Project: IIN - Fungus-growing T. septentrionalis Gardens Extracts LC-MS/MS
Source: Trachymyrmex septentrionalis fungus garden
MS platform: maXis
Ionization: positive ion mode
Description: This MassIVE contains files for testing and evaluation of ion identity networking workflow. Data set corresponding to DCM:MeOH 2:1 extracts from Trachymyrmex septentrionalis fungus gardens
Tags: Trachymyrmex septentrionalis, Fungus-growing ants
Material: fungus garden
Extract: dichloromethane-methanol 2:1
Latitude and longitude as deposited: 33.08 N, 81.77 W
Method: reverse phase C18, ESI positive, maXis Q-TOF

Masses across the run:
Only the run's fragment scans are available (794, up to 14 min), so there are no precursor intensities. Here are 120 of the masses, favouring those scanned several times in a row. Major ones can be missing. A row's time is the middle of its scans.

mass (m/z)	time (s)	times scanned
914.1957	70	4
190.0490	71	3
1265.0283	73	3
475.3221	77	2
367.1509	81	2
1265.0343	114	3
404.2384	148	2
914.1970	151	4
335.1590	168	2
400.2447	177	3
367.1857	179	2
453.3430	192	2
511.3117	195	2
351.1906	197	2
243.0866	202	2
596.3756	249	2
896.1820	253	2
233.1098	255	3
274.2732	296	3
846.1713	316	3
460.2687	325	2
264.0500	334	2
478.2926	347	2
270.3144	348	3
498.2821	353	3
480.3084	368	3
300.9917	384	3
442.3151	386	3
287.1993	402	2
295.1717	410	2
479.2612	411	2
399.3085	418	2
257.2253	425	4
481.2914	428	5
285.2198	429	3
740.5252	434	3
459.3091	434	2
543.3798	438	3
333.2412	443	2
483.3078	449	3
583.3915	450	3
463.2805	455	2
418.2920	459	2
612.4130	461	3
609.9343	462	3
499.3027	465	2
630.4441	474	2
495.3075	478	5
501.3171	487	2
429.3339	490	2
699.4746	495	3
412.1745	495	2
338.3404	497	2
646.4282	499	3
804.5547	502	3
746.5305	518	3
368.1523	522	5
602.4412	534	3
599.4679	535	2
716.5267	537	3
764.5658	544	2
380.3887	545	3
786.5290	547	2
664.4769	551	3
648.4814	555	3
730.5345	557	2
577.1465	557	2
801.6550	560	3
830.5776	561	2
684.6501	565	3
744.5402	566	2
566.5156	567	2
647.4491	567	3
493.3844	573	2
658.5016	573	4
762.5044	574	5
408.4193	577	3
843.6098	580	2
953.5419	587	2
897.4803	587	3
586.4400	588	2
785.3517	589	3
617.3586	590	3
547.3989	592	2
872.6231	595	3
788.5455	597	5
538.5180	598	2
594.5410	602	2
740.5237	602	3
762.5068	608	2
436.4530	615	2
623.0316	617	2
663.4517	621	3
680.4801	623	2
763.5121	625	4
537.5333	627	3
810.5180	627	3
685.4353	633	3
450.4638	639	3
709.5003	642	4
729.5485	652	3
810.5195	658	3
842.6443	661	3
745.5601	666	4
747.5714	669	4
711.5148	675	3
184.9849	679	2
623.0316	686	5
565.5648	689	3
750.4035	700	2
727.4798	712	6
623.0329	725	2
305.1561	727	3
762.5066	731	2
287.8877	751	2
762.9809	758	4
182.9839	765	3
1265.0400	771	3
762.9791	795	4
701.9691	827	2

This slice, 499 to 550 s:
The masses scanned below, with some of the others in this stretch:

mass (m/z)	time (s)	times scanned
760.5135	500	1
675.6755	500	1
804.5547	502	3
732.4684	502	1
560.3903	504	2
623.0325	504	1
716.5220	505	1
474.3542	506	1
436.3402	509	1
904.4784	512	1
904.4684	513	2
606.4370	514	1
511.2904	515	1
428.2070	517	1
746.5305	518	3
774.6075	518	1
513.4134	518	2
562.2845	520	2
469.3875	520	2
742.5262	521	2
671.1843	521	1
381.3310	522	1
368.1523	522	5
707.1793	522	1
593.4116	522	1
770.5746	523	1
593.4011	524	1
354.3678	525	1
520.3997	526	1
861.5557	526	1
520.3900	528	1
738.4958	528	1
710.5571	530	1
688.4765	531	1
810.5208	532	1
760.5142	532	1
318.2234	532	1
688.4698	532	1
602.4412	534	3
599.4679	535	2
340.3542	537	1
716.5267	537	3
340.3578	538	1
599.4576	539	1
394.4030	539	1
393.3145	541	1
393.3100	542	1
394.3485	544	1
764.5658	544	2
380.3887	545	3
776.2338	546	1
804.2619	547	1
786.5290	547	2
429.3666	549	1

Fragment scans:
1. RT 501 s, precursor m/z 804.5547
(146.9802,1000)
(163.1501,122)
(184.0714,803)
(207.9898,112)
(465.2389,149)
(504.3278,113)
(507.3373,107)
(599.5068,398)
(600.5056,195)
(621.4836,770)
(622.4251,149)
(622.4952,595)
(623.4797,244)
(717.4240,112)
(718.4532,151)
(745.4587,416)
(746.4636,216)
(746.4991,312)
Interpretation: Best ion formula, uncertain: C46H79NO8P+. (p = 0.75). Likely class: Glycerophospholipids.
Fragment ions: 465.2389: C25H38O6P+; 622.4251: C35H61NO6P+

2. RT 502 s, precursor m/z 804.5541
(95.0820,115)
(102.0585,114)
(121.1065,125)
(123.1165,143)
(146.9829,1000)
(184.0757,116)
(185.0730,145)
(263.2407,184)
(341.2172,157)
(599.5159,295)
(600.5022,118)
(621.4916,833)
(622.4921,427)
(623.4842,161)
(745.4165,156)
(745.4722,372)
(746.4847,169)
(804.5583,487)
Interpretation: Best ion formula, uncertain: C44H80NNaO8P+. (p = 0.75). Likely class: Glycerophospholipids. A better scan would help confirm this.
Fragment ions: 123.1165: C9H15+; 184.0757: C12H10NO+; 621.4916: C41H65O4+; 745.4722: C41H71NaO8P+ (C3H9N lost); 804.5583: C44H80NNaO8P+ (precursor)

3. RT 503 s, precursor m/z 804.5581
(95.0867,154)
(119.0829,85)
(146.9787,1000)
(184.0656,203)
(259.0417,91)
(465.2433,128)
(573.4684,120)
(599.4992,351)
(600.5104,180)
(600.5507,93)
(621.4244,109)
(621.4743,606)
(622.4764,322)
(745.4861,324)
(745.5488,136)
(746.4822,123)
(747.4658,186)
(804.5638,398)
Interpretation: Best ion formula, uncertain: C46H79NO8P+. A better scan would help confirm this. (p = 0.73).
Fragment ions: 95.0867: C7H11+; 465.2433: C25H38O6P+; 621.4244: C36H62O6P+; 745.4861: C43H70O8P+ (C3H9N lost); 745.5488: C45H78O6P+ (CHNO2 lost)

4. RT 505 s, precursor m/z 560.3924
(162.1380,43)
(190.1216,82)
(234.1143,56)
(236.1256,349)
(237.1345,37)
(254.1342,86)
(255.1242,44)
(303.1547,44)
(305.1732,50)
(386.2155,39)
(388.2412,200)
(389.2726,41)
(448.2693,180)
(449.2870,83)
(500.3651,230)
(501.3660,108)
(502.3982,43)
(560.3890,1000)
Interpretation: Ion C31H55NNaO6+, likely [M+Na]+ of C31H55NO6; structure open. A better scan would help confirm this. (p = 0.78).
Fragment ions: 236.1256: C11H19NNaO3+; 237.1345: C10H21O6+; 254.1342: C11H21NNaO4+; 255.1242: C13H19O5+; 303.1547: C16H24NaO4+; 448.2693: C23H39NNaO6+; 560.3890: C31H55NNaO6+ (precursor)

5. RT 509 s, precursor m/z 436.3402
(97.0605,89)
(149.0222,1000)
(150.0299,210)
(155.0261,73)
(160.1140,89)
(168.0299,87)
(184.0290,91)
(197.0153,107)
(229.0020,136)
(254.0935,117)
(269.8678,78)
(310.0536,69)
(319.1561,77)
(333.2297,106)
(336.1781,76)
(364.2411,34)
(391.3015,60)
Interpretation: Best ion formula, uncertain: C26H46NO4+. A better scan would help confirm this. (p = 0.85).
Ranked candidates for C26H42O4 [M+NH4]+: 0.10 Dinonyl phthalate, CCCCCCCCCOC(=O)c1ccccc1C(=O)OCCCCCCCCC; 0.05 Octyl decyl phthalate, CCCCCCCCCCOC(=O)c1ccccc1C(=O)OCCCCCCCC; 0.04 bis(2-ethylheptyl) benzene-1,2-dicarboxylate, CCCCCC(CC)COC(=O)c1ccccc1C(=O)OCC(CC)CCCCC; 0.04 2-octadecoxycarbonylbenzoic acid, CCCCCCCCCCCCCCCCCCOC(=O)c1ccccc1C(=O)O; 0.77 something else
Fragment ions: 149.0222: C8H5O3+; 168.0299: C7H6NO4+

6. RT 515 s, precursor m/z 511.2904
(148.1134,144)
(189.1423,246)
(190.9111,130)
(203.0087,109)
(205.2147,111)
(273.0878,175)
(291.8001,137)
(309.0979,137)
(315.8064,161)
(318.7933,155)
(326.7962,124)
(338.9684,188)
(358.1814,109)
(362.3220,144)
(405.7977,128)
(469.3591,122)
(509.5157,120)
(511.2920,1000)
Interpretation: The ion is C29H45NaO4P+. This ion alone may not settle the call. Much of the strong signal is not assigned to this ion.

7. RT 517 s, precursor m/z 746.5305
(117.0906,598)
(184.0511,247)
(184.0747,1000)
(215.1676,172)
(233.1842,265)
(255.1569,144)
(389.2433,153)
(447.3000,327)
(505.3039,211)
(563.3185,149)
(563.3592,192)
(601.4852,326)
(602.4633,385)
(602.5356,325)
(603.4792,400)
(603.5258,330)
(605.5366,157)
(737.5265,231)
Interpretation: A weak lead: PC 32:2;O, C40H76NO9P, [M+H]+. (p = 0.58).
Fragment ions: 117.0906: C6H13O2+; 255.1569: C14H23O4+; 389.2433: C20H38O5P+; 601.4852: C38H65O5+; 602.5356: C35H72NO6+

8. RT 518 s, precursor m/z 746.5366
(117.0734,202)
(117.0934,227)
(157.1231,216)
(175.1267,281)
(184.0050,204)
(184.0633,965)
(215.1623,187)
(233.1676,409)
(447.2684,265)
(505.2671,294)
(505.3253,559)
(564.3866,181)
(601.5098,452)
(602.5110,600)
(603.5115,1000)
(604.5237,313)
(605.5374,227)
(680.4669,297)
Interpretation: By mass alone: 157.1231 C9H17O2+.

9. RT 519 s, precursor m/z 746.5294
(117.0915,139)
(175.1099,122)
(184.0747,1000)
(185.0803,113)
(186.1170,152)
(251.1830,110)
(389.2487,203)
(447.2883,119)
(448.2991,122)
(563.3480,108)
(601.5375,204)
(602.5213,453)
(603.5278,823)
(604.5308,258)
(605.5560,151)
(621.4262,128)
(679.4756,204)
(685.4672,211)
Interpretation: No confident match or formula.

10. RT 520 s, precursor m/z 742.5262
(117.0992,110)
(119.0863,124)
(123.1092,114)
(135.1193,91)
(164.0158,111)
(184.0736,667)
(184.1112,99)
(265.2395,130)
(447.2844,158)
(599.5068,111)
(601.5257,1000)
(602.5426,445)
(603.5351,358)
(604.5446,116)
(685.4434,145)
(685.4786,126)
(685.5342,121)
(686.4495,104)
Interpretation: By mass alone: 119.0863 C9H11+.

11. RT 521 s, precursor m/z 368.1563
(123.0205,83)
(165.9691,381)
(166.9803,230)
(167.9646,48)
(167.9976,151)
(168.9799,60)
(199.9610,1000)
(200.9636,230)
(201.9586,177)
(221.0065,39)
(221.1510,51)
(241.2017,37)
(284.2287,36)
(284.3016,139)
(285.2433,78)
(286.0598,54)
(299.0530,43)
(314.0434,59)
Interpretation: Best ion formula, uncertain: C19H30NS3+. A better scan would help confirm this. Much of the strong signal is not assigned to this ion.

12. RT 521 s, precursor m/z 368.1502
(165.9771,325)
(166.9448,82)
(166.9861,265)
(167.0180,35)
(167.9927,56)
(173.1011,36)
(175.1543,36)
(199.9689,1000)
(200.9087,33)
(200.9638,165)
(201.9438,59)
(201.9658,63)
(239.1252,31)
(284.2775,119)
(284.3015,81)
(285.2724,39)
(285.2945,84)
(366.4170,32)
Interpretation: Best ion formula, uncertain: C19H30NS3+. Much of the strong signal is not assigned to this ion.

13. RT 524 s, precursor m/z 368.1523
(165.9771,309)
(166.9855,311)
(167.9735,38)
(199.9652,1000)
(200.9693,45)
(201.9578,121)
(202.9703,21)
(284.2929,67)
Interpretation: Best ion formula, uncertain: C19H30NS3+. Much of the strong signal is not assigned to this ion.

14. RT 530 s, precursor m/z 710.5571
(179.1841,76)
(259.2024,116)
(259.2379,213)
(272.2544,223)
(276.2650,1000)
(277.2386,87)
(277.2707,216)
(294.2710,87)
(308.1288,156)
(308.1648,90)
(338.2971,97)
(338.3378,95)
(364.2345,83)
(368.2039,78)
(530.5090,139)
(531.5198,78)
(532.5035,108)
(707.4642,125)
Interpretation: Best ion formula, uncertain: C41H76NO8+. A better scan would help confirm this. Much of the strong signal is not assigned to this ion.

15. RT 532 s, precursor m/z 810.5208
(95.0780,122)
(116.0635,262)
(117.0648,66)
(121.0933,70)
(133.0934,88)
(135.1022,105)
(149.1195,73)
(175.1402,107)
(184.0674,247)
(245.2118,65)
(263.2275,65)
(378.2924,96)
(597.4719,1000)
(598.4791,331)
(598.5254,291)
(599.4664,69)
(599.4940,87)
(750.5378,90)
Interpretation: A weak lead: PS 38:5, C44H76NO10P, [M+H]+. A better scan would help confirm this. (p = 0.67).
Fragment ions: 135.1022: C6H15O3+; 245.2118: C14H29O3+; 597.4719: C35H65O7+

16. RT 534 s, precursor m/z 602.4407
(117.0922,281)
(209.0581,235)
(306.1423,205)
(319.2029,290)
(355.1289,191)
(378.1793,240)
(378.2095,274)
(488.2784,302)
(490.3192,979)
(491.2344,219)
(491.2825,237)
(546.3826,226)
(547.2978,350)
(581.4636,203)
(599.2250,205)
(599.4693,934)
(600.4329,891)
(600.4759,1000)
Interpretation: Best ion formula, uncertain: C34H61NNaO6+. A better scan would help confirm this.

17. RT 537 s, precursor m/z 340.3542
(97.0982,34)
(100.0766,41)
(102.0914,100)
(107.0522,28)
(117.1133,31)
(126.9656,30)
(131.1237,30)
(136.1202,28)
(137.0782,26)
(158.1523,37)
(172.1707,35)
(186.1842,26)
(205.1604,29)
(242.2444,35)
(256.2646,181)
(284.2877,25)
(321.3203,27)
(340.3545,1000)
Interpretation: Best ion formula, uncertain: C22H46NO+. A better scan would help confirm this.

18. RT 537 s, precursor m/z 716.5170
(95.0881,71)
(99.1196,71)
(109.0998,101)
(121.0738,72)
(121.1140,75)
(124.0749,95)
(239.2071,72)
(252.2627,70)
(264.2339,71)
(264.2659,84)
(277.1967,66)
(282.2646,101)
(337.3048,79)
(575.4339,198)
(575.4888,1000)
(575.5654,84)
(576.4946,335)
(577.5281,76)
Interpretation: Best ion formula, uncertain: C39H75NO8P+. A better scan would help confirm this.

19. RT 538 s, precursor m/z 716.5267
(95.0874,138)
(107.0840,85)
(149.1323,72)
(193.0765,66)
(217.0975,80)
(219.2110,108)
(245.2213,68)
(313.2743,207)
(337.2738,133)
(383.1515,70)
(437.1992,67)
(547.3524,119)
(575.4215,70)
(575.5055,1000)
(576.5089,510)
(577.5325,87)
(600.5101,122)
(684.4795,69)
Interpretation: Ion C39H75NO8P+, likely [M+H]+ of C39H74NO8P; structure open. (p = 0.75). Likely class: Glycerophospholipids.
Fragment ions: 149.1323: C11H17+; 217.0975: C10H18O3P+; 219.2110: C16H27+; 313.2743: C19H37O3+; 337.2738: C21H37O3+; 575.5055: C37H67O4+; 576.5089: C33H71NO4P+; 600.5101: C35H71NO4P+

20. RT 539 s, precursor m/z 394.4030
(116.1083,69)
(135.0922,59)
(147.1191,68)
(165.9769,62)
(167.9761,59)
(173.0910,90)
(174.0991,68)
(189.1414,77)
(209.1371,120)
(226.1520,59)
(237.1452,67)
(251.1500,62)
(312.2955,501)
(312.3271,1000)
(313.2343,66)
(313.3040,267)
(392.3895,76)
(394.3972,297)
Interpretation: Best ion formula, uncertain: C26H52NO+. (p = 0.57).
Fragment ions: 116.1083: C6H14NO+; 312.3271: C20H42NO+ (C6H10 lost)

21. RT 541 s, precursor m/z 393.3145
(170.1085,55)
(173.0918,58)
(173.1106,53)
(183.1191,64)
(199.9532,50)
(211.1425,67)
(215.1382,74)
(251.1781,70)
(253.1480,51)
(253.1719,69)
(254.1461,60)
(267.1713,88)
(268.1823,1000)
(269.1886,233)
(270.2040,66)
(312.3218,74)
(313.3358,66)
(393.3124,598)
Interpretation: Best ion formula, uncertain: C28H41O+. (p = 0.68).
Ranked candidates for C28H44O3 [M+H-2H2O]+: 0.10 1alpha,25-dihydroxyvitamin D2, C=C1C(=CC=C2CCCC3(C)C2CCC3C(C)C=CC(C)C(C)(C)O)CC(O)CC1O; 0.90 something else
Fragment ions: 251.1781: C19H23+; 393.3124: C28H41O+ (precursor)

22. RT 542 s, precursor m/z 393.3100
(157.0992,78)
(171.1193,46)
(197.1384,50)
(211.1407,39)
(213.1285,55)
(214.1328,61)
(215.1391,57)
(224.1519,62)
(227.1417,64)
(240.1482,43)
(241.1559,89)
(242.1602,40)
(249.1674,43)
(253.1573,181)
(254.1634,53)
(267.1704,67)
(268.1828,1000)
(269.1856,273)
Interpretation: Ranked ion formulas (unconfirmed): C23H41N2O3+ 0.09.

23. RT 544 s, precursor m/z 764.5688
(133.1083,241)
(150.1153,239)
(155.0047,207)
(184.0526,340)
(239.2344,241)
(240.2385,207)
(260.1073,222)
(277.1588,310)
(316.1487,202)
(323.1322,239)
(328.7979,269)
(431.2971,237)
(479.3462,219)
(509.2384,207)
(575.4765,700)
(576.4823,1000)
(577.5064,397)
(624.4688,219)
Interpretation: Best ion formula, uncertain: C42H79NNaO9+. This ion alone may not settle the call. (p = 0.61).
Fragment ions: 260.1073: C18H14NO+; 277.1588: C20H21O+; 576.4823: C32H66NO7+

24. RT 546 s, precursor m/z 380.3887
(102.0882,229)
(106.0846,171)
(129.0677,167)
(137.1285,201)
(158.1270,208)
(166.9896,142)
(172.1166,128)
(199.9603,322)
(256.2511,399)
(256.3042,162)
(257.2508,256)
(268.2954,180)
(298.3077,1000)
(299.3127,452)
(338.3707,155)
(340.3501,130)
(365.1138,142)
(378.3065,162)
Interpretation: The ion is C25H50NO+. A better scan would help confirm this. Much of the strong signal is not assigned to this ion.

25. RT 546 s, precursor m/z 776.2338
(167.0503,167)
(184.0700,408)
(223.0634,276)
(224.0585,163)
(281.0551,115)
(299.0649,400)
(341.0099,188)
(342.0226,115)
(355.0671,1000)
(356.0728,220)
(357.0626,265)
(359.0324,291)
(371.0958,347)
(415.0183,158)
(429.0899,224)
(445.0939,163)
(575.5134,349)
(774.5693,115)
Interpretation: Likely siloxane background ion. A better scan would help confirm this. (p = 0.93)

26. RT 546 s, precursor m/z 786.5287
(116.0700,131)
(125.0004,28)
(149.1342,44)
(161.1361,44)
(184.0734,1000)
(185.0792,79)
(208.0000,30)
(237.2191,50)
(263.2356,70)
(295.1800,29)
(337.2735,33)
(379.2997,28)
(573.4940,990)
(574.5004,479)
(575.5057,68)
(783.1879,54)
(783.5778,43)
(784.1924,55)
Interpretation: Likely the lipid PS 36:3 (C42H76NO10P, [M+H]+). (p = 0.86).
Fragment ions: 116.0700: C5H10NO2+; 184.0734: C5H15NO4P+; 237.2191: C16H29O+; 263.2356: C18H31O+

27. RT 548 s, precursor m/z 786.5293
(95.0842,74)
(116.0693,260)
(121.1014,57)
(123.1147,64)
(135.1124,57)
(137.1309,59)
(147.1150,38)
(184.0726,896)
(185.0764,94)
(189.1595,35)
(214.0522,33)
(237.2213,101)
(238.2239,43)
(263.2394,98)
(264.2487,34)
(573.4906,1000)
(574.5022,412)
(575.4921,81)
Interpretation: Likely the lipid PS 36:3 (C42H76NO10P, [M+H]+). (p = 0.75).
Fragment ions: 95.0842: C7H11+; 116.0693: C5H10NO2+; 121.1014: C9H13+; 184.0726: C5H15NO4P+; 237.2213: C16H29O+

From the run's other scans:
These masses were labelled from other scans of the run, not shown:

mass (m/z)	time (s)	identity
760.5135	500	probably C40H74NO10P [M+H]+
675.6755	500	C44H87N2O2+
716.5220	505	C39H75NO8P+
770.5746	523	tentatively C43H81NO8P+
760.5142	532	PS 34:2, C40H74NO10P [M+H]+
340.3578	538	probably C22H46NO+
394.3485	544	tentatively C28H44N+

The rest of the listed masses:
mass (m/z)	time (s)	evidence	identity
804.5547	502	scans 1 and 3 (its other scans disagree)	tentatively C46H79NO8P+
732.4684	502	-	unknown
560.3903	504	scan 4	probably C31H55NO6 [M+Na]+
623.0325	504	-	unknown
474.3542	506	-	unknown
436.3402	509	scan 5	tentatively C26H46NO4+
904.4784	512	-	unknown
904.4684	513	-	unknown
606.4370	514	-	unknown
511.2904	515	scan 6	probably C29H45NaO4P+ (the spectrum may be mixed)
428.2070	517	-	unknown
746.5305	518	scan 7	tentatively PC 32:2;O, C40H76NO9P [M+H]+
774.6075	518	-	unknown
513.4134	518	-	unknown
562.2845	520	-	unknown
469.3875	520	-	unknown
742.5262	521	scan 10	unknown
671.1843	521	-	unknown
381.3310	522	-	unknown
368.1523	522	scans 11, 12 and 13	tentatively C19H30NS3+ (the spectrum may be mixed)
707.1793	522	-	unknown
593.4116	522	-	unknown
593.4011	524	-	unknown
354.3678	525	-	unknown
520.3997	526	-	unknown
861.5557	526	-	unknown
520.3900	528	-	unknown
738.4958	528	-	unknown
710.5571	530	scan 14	tentatively C41H76NO8+ (the spectrum may be mixed)
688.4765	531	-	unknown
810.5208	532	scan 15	tentatively PS 38:5, C44H76NO10P [M+H]+
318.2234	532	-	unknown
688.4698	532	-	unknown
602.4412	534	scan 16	tentatively C34H61NNaO6+
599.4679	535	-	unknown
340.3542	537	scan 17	tentatively C22H46NO+
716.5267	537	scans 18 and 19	probably C39H74NO8P [M+H]+
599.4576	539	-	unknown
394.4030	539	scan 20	tentatively C26H52NO+
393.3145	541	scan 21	tentatively C28H41O+
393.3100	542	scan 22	unknown
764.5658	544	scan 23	tentatively C42H79NNaO9+
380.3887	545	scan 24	probably C25H50NO+ (the spectrum may be mixed)
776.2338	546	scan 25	probably a siloxane background ion
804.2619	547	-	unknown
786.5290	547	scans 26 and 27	likely PS 36:3, C42H76NO10P [M+H]+
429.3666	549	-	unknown